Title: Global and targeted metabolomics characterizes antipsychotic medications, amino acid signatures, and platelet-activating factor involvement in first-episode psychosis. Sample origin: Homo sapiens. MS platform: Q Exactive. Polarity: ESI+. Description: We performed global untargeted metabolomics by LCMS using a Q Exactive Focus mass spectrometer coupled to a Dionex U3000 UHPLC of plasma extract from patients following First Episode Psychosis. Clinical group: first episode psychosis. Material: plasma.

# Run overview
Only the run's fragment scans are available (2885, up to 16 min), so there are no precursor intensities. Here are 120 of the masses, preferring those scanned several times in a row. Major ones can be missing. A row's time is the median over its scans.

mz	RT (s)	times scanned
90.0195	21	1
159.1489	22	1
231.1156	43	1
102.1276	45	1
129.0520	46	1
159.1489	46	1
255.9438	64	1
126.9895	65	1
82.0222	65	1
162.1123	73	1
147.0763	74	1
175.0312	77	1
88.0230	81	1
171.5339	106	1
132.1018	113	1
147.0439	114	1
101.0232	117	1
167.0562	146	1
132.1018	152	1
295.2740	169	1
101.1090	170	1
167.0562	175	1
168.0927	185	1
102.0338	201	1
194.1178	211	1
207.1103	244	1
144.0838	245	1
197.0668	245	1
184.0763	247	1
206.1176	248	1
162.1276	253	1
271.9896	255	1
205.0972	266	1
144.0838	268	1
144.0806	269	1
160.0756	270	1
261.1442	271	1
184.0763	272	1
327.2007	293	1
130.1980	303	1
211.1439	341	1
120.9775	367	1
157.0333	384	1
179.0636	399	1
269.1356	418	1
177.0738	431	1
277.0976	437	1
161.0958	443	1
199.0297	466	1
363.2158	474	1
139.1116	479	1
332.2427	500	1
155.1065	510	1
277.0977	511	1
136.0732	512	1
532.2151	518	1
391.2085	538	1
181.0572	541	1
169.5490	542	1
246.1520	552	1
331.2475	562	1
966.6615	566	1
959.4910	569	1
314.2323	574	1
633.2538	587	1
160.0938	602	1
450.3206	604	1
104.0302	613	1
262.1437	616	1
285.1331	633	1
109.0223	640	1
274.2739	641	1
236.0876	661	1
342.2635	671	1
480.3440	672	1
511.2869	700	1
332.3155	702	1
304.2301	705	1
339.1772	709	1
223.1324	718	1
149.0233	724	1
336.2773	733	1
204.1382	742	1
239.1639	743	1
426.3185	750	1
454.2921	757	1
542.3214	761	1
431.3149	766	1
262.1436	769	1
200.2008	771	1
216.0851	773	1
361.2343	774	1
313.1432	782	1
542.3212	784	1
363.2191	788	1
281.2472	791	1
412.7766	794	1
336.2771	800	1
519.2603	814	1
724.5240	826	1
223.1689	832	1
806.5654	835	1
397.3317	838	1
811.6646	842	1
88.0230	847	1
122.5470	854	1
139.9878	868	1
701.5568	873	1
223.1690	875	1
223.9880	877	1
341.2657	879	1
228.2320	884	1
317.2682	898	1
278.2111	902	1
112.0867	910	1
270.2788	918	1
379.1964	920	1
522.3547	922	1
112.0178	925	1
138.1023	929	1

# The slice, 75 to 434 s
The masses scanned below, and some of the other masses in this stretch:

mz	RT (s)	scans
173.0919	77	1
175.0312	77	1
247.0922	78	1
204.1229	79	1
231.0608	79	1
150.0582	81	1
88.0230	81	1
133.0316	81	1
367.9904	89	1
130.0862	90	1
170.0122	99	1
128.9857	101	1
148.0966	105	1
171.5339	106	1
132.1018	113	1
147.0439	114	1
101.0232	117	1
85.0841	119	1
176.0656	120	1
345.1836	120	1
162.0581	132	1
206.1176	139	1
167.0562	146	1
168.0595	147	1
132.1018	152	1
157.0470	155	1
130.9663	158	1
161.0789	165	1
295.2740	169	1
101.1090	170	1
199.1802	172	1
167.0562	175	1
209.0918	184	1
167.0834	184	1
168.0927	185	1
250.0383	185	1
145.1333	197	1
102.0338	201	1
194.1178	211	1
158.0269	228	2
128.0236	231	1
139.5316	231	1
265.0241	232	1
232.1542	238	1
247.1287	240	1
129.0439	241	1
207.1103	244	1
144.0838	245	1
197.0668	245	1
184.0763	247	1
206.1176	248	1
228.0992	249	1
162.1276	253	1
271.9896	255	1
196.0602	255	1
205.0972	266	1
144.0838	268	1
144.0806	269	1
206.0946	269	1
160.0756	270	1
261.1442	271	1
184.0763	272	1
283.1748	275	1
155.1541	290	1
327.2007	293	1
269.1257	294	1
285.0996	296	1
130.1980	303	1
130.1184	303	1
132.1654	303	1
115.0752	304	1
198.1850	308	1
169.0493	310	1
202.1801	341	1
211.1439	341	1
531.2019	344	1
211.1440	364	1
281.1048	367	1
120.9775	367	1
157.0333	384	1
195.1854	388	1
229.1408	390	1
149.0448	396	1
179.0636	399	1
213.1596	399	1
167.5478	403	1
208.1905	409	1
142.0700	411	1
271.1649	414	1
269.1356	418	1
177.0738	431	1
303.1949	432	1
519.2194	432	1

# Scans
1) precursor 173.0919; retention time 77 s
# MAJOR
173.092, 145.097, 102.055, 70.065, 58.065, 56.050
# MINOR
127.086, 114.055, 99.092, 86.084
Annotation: Fragment formulas: 145.097 C6H13N2O2+, 102.055 C4H8NO2+, 58.065 C3H8N+, 56.050 C3H6N+. Likely formula C7H12N2O3 ([M+H]+, ion C7H13N2O3+). (p = 0.98).
Structure candidates for C7H12N2O3 [M+H]+, most likely first: 2-(4-methyl-3-oxopiperazin-1-yl)acetic acid, CN1CCN(CC(=O)O)CC1=O 0.09; 2-(4-methyl-2-oxopiperazin-1-yl)acetic acid, CN1CCN(CC(=O)O)C(=O)C1 0.07; 1,4-dimethyl-5-oxopiperazine-2-carboxylic acid, CN1CC(C(=O)O)N(C)CC1=O 0.07; other 0.77

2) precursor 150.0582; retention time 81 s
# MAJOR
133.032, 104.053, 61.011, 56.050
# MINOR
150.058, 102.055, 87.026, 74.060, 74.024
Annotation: Peaks explained: 104.053 C4H10NS+, 61.011 C2H5S+, 56.050 C3H6N+. Neutral formula C5H11NO2S ([M+H]+); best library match Methionine, SMILES O=C(O)C(N)CCSC.

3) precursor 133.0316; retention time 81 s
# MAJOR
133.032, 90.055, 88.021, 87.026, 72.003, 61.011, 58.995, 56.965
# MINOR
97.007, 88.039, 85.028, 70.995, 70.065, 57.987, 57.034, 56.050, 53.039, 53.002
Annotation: Appears at about the same time as scan 2, and the two masses fit one molecule, C5H11NO2S, as [M+H]+ there and [M+H-NH3]+ here. The ion is then C5H9O2S+.

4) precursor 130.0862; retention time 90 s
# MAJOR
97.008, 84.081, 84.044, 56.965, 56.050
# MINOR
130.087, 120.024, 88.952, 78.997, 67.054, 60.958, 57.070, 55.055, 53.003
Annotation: Fragment formulas: 84.081 C5H10N+, 84.044 C4H6NO+, 57.070 C4H9+, 56.050 C3H6N+. Ion formula C6H12NO2+; adduct and structure open. (p = 1.00).
Structure candidates for C6H11NO2 [M+H]+, most likely first: Pipecolic acid, O=C(O)C1CCCCN1 0.27; 2-iminohexanoic acid, CCCCC(=N)C(=O)O 0.04; 2-imino-3-methylpentanoic acid, CCC(C)C(=N)C(=O)O 0.03; other 0.66

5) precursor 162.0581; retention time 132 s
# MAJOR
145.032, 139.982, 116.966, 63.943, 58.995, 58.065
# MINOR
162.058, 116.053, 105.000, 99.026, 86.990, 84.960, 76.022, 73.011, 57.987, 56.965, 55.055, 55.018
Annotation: Fragments: 58.995 C2H3S+, 58.065 C3H8N+. Likely formula C6H11NO2S ([M+H]+, ion C6H12NO2S+). (p = 0.99)

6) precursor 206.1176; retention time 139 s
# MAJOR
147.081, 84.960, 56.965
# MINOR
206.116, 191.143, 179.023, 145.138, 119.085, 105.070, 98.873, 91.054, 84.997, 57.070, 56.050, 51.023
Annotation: Ion formula C12H16NO2+; adduct and structure open. This scan alone may not settle the call. Much of the strong signal is not assigned to this ion.

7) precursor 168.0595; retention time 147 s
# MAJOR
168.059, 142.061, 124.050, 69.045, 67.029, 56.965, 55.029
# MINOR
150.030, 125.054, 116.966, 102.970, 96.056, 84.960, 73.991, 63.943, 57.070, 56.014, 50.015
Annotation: Likely formula C6H6N4O2 ([M+H]+, ion C6H7N4O2+). The selected precursor is its M+1 isotope peak. (p = 0.77)

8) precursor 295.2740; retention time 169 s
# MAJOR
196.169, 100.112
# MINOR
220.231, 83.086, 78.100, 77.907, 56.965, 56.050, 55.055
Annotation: Assigned product ions: 196.169 C12H22NO+, 100.112 C6H14N+, 55.055 C4H7+. Ion formula C18H35N2O+; adduct and structure open. (p = 0.98)

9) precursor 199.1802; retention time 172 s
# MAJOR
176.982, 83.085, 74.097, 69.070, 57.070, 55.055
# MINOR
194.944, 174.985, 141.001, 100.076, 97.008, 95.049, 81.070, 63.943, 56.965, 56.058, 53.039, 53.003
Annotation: Fragments: 74.097 C4H12N+, 69.070 C5H9+, 57.070 C4H9+, 55.055 C4H7+. Likely formula C11H22N2O ([M+H]+, ion C11H23N2O+). (p = 0.86)

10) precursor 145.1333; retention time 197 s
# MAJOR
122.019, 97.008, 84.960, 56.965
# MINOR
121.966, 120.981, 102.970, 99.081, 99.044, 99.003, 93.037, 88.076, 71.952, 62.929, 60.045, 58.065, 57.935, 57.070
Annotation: Ion formula C7H17N2O+; adduct and structure open. Another ion of the same compound would help confirm this. Much of the strong signal is not assigned to this ion.

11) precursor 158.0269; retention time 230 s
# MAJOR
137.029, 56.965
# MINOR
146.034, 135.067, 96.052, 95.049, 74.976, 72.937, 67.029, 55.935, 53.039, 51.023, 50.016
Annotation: Ion formula C6H8NO2S+; adduct and structure open. This scan alone may not settle the call. Much of the strong signal is not assigned to this ion.

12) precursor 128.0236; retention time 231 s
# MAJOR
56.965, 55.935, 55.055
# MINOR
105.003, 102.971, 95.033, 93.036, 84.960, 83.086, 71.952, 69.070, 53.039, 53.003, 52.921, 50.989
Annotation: Likely inorganic or metal-containing ion. This scan alone may not settle the call. (p = 0.78)

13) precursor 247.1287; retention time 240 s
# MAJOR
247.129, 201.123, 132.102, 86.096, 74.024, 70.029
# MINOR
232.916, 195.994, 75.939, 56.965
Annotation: Assigned product ions: 201.123 C9H17N2O3+, 132.102 C6H14NO2+, 86.096 C5H12N+, 74.024 C2H4NO2+, 70.029 C3H4NO+. Likely formula C10H18N2O5 ([M+H]+, ion C10H19N2O5+). (p = 0.98).
Structure candidates for C10H18N2O5 [M+H]+, most likely first: beta-Aspartylleucine, CC(C)CC(NC(=O)CC(N)C(=O)O)C(=O)O 0.43; Asp-Ile, CCC(C)C(NC(=O)C(N)CC(=O)O)C(=O)O 0.03; other 0.54

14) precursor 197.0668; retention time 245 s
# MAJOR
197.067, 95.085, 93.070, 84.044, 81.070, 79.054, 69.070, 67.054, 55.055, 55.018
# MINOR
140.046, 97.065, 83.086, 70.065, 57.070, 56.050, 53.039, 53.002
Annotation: Fragment formulas: 69.070 C5H9+, 67.054 C5H7+, 55.055 C4H7+. Best ion formula, uncertain: C7H9N4O3+. (p = 0.59)

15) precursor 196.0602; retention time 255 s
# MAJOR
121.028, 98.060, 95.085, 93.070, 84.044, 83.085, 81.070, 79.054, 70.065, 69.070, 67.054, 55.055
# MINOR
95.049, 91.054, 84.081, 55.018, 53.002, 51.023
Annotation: Assigned product ions: 84.044 C4H6NO+, 81.070 C6H9+, 67.054 C5H7+, 55.055 C4H7+. Likely formula C9H9NO4 ([M+H]+, ion C9H10NO4+). (p = 0.99)

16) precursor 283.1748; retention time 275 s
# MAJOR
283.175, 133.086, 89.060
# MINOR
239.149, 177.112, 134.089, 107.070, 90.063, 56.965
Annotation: Peaks explained: 239.149 C10H23O6+, 177.112 C8H17O4+, 133.086 C6H13O3+, 89.060 C4H9O2+. [M+H]+ of Hexaethylene glycol (C12H26O7); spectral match. OCCOCCOCCOCCOCCOCCO

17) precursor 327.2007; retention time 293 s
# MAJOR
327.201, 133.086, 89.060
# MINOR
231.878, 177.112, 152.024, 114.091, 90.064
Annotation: Assigned ions: 177.112 C8H17O4+, 133.086 C6H13O3+, 89.060 C4H9O2+. heptaethylene glycol, OCCOCCOCCOCCOCCOCCOCCO; C14H30O8, [M+H]+. No standard was run. (p = 0.96).
Structure candidates for C14H30O8 [M+H]+, most likely first: heptaethylene glycol, OCCOCCOCCOCCOCCOCCOCCO 0.96; other 0.04

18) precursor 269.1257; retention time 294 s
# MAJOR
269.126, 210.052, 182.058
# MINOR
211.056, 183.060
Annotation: Precursor loses C3H9N to 210.052. [M+Na]+ of C14H18N2O2, probably Hypaphorine, C[N+](C)(C)C(Cc1c[nH]c2ccccc12)C(=O)O. (p = 0.81).
Structure candidates, most likely first: Hypaphorine, C[N+](C)(C)C(Cc1c[nH]c2ccccc12)C(=O)O as [M+Na]+ 0.81; 3-(1H-indol-3-yl)-2-(propylamino)propanoic acid, CCCNC(Cc1c[nH]c2ccccc12)C(=O)O as [M+Na]+ 0.07; other 0.12

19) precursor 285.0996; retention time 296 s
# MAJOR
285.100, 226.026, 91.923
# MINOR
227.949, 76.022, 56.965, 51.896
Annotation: Appears at about the same time as scan 18, and together they fit one molecule, C14H18N2O2, as [M+Na]+ there and [M+K]+ here. The ion is then C14H18KN2O2+.

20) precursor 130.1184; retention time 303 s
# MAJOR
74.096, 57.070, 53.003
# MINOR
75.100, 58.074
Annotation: No confident formula. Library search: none.

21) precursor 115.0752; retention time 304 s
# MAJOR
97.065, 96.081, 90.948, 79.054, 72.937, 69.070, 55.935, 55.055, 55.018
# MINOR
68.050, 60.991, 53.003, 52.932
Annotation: Fragment formulas: 97.065 C6H9O+, 79.054 C6H7+, 69.070 C5H9+, 55.055 C4H7+, 55.018 C3H3O+, 53.003 C3HO+. Likely formula C6H10O2 ([M+H]+, ion C6H11O2+). (p = 0.98).
Structure candidates for C6H10O2 [M+H]+, most likely first: Caprolactone, O=C1CCCCCO1 0.11; 5-hexenoic acid, C=CCCCC(=O)O 0.06; 5-Hexanolide, CC1CCCC(=O)O1 0.05; Gamma-Caprolactone, CCC1CCC(=O)O1 0.03; Hexane-2,5-dione, CC(=O)CCC(C)=O 0.03; other 0.72

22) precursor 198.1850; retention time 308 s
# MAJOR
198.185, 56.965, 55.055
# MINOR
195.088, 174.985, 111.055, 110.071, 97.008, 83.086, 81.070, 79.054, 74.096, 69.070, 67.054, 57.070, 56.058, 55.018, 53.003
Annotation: Fragment formulas: 83.086 C6H11+, 69.070 C5H9+, 57.070 C4H9+, 55.055 C4H7+. Likely formula C12H23NO ([M+H]+, ion C12H24NO+). (p = 0.92).
Structure candidates, most likely first: Azacyclotridecan-2-one, O=C1CCCCCCCCCCCN1 as [M+H]+ 0.06; 12-Aminododecanoic acid, NCCCCCCCCCCCC(=O)O as [M+H-H2O]+ 0.04; other 0.90

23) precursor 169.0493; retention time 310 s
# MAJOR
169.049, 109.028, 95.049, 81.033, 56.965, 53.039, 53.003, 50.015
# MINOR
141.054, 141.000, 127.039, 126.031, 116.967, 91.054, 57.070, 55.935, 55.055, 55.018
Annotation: Likely formula C8H8O4 ([M+H]+, ion C8H9O4+). (p = 0.99).
Structure candidates for C8H8O4 [M+H]+, most likely first: 2,6-Dimethoxyquinone, COC1=CC(=O)C=C(OC)C1=O 0.43; 5-Hydroxyvanillin, COc1cc(C=O)cc(O)c1O 0.12; other 0.45

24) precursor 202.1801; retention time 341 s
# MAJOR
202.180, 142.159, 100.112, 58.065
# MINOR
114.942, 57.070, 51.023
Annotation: Assigned product ions: 142.159 C9H20N+, 100.112 C6H14N+, 58.065 C3H8N+, 57.070 C4H9+, 51.023 C4H3+. Ion formula C11H24NO2+; adduct and structure open. (p = 0.97)

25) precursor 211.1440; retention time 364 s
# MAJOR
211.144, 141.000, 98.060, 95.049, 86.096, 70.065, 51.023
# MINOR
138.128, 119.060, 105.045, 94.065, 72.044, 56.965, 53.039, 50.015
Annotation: Fragment formulas: 95.049 C6H7O+, 86.096 C5H12N+, 70.065 C4H8N+, 51.023 C4H3+. Tentatively Cyclo(proline-leucine), CC(C)CC1NC(=O)C2CCCN2C1=O or a related isomer (C11H18N2O2, [M+H]+). (p = 0.69)

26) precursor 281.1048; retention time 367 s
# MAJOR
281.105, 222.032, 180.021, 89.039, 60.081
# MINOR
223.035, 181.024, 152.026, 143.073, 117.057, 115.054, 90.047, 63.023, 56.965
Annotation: Assigned product ions: 222.032 C11H9ClNO2+, 180.021 C9H7ClNO+, 152.026 C8H7ClN+, 89.039 C7H5+, 63.023 C5H3+, 60.081 C3H10N+. Likely formula C14H18ClN2O2 ([M]+, ion C14H18ClN2O2+). (p = 0.80).
Structure candidates for C14H18ClN2O2 [M]+, most likely first: C[N+](C)(C)C(Cc1c[nH]c2ccc(Cl)cc12)C(=O)O (in silico) 0.07; C[N+](C)(C)C(Cc1c[nH]c2c(Cl)cccc12)C(=O)O (in silico) 0.05; other 0.88

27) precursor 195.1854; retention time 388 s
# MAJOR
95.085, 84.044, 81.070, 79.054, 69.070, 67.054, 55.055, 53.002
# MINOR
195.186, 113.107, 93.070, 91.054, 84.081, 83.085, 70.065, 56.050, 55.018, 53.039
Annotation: Ion formula C12H23N2+; adduct and structure open. (p = 0.99) Likely class: Organonitrogen compounds.

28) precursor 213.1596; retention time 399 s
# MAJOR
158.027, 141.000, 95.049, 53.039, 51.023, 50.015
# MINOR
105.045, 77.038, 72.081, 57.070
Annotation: Fragments: 95.049 C6H7O+, 53.039 C4H5+, 51.023 C4H3+. Best ion formula, uncertain: C11H21N2O2+. (p = 0.60)

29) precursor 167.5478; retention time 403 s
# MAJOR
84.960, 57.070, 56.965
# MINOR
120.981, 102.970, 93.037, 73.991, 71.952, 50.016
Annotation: Likely inorganic or metal-containing ion. (p = 0.80)

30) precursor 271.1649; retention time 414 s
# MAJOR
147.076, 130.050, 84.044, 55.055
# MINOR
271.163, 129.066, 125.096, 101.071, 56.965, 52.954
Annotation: Fragments: 130.050 C5H8NO3+, 84.044 C4H6NO+, 55.055 C4H7+. Likely formula C13H22N2O4 ([M+H]+, ion C13H23N2O4+). (p = 0.90) Likely class: Carboxylic acids and derivatives.

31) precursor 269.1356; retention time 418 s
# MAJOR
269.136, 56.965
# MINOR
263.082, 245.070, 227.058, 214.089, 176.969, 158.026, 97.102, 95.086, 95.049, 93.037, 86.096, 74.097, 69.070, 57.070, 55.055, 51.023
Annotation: By mass alone: 86.096 C5H12N+, 69.070 C5H9+, 57.070 C4H9+, 55.055 C4H7+, 51.023 C4H3+. No confident formula. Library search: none.

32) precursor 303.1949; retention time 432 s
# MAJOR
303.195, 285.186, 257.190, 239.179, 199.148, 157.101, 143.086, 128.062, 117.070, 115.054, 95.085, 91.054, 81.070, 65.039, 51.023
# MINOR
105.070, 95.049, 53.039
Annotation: Assigned product ions: 285.186 C19H25O2+, 257.190 C18H25O+, 117.070 C9H9+, 115.054 C9H7+, 91.054 C7H7+, 65.039 C5H5+. Ion formula C19H27O3+; adduct and structure open. (p = 1.00)

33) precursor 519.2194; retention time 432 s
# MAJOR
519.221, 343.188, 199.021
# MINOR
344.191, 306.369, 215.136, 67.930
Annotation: Peaks explained: 343.188 C19H28NaO4+, 199.021 C6H8NaO6+. Likely formula C25H36O10 ([M+Na]+, ion C25H36NaO10+). (p = 0.91)

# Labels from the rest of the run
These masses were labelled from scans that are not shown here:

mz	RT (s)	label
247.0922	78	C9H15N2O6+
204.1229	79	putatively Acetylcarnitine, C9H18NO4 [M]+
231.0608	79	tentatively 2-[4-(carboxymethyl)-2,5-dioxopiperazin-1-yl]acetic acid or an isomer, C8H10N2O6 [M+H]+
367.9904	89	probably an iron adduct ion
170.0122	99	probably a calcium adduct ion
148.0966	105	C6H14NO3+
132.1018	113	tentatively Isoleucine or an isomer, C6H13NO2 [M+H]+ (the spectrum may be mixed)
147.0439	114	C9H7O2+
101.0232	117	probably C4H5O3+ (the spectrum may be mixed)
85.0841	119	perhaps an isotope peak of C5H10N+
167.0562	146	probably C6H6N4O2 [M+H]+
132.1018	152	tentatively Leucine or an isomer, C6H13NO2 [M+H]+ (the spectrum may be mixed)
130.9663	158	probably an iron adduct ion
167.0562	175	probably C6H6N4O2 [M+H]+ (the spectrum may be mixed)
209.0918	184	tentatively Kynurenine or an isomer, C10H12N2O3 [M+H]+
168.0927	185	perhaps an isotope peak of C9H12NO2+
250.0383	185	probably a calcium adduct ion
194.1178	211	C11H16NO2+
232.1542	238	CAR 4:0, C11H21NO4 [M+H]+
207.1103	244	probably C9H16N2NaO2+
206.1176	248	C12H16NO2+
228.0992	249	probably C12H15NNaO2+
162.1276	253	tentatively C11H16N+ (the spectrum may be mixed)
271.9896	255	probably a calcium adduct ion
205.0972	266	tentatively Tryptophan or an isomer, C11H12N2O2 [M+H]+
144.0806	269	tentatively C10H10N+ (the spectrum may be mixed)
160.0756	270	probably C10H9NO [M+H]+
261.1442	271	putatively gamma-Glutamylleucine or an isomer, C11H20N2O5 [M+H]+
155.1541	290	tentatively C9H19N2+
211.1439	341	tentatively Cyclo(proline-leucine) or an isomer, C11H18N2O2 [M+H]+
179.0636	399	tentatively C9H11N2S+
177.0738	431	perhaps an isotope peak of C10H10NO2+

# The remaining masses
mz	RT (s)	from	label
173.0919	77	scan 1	probably C7H12N2O3 [M+H]+
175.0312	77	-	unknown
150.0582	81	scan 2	putatively Methionine, C5H11NO2S [M+H]+
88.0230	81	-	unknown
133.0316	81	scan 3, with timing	probably [M+H-NH3]+ of the molecule that gives 150.0582 (putatively Methionine)
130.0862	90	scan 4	C6H12NO2+
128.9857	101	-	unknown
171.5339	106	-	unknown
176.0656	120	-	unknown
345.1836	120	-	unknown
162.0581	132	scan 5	probably C6H11NO2S [M+H]+
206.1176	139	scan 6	probably C12H16NO2+ (the spectrum may be mixed)
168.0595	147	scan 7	perhaps an isotope peak of C6H7N4O2+
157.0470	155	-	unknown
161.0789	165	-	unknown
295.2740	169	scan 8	C18H35N2O+
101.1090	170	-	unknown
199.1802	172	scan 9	probably C11H22N2O [M+H]+
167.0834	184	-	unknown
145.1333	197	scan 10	probably C7H17N2O+ (the spectrum may be mixed)
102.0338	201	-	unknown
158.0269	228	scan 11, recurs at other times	probably C6H8NO2S+ (the spectrum may be mixed) (perhaps background, or a peak's tail)
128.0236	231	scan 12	probably an inorganic or metal-containing ion
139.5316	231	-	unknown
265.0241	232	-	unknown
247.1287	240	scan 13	probably C10H18N2O5 [M+H]+
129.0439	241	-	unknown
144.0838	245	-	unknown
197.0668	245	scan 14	tentatively C7H9N4O3+
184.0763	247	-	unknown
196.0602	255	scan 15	probably C9H9NO4 [M+H]+
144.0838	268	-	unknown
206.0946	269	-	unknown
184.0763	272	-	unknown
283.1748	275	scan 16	putatively Hexaethylene glycol, C12H26O7 [M+H]+, usually a lab contaminant
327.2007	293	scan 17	heptaethylene glycol, C14H30O8 [M+H]+, usually a lab contaminant
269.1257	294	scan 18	likely Hypaphorine, C14H18N2O2 [M+Na]+
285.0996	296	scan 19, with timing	probably [M+K]+ of the molecule that gives 269.1257 (likely Hypaphorine)
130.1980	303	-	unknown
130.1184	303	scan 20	unknown
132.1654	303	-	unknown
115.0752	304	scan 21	probably C6H10O2 [M+H]+
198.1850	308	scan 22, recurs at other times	probably C12H23NO [M+H]+ (perhaps background, or a peak's tail)
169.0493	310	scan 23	probably C8H8O4 [M+H]+
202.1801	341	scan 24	C11H24NO2+
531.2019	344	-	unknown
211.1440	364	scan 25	tentatively Cyclo(proline-leucine) or an isomer, C11H18N2O2 [M+H]+
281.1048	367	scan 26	probably C14H18ClN2O2 [M]+
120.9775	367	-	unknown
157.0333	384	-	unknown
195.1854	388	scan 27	C12H23N2+
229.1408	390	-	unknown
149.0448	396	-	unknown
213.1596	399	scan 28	tentatively C11H21N2O2+
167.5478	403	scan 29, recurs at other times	probably an inorganic or metal-containing ion (perhaps background, or a peak's tail)
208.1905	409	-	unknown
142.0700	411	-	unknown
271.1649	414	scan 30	probably C13H22N2O4 [M+H]+
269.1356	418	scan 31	unknown
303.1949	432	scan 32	C19H27O3+
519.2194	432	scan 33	probably C25H36O10 [M+Na]+

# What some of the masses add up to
- At 81 s, 2 masses probably come from one molecule, putatively Methionine (C5H11NO2S): 150.0582 [M+H]+ and 133.0316 [M+H-NH3]+.
- At 294 s, 2 masses probably come from one molecule, likely Hypaphorine (C14H18N2O2): 269.1257 [M+Na]+ and 285.0996 [M+K]+.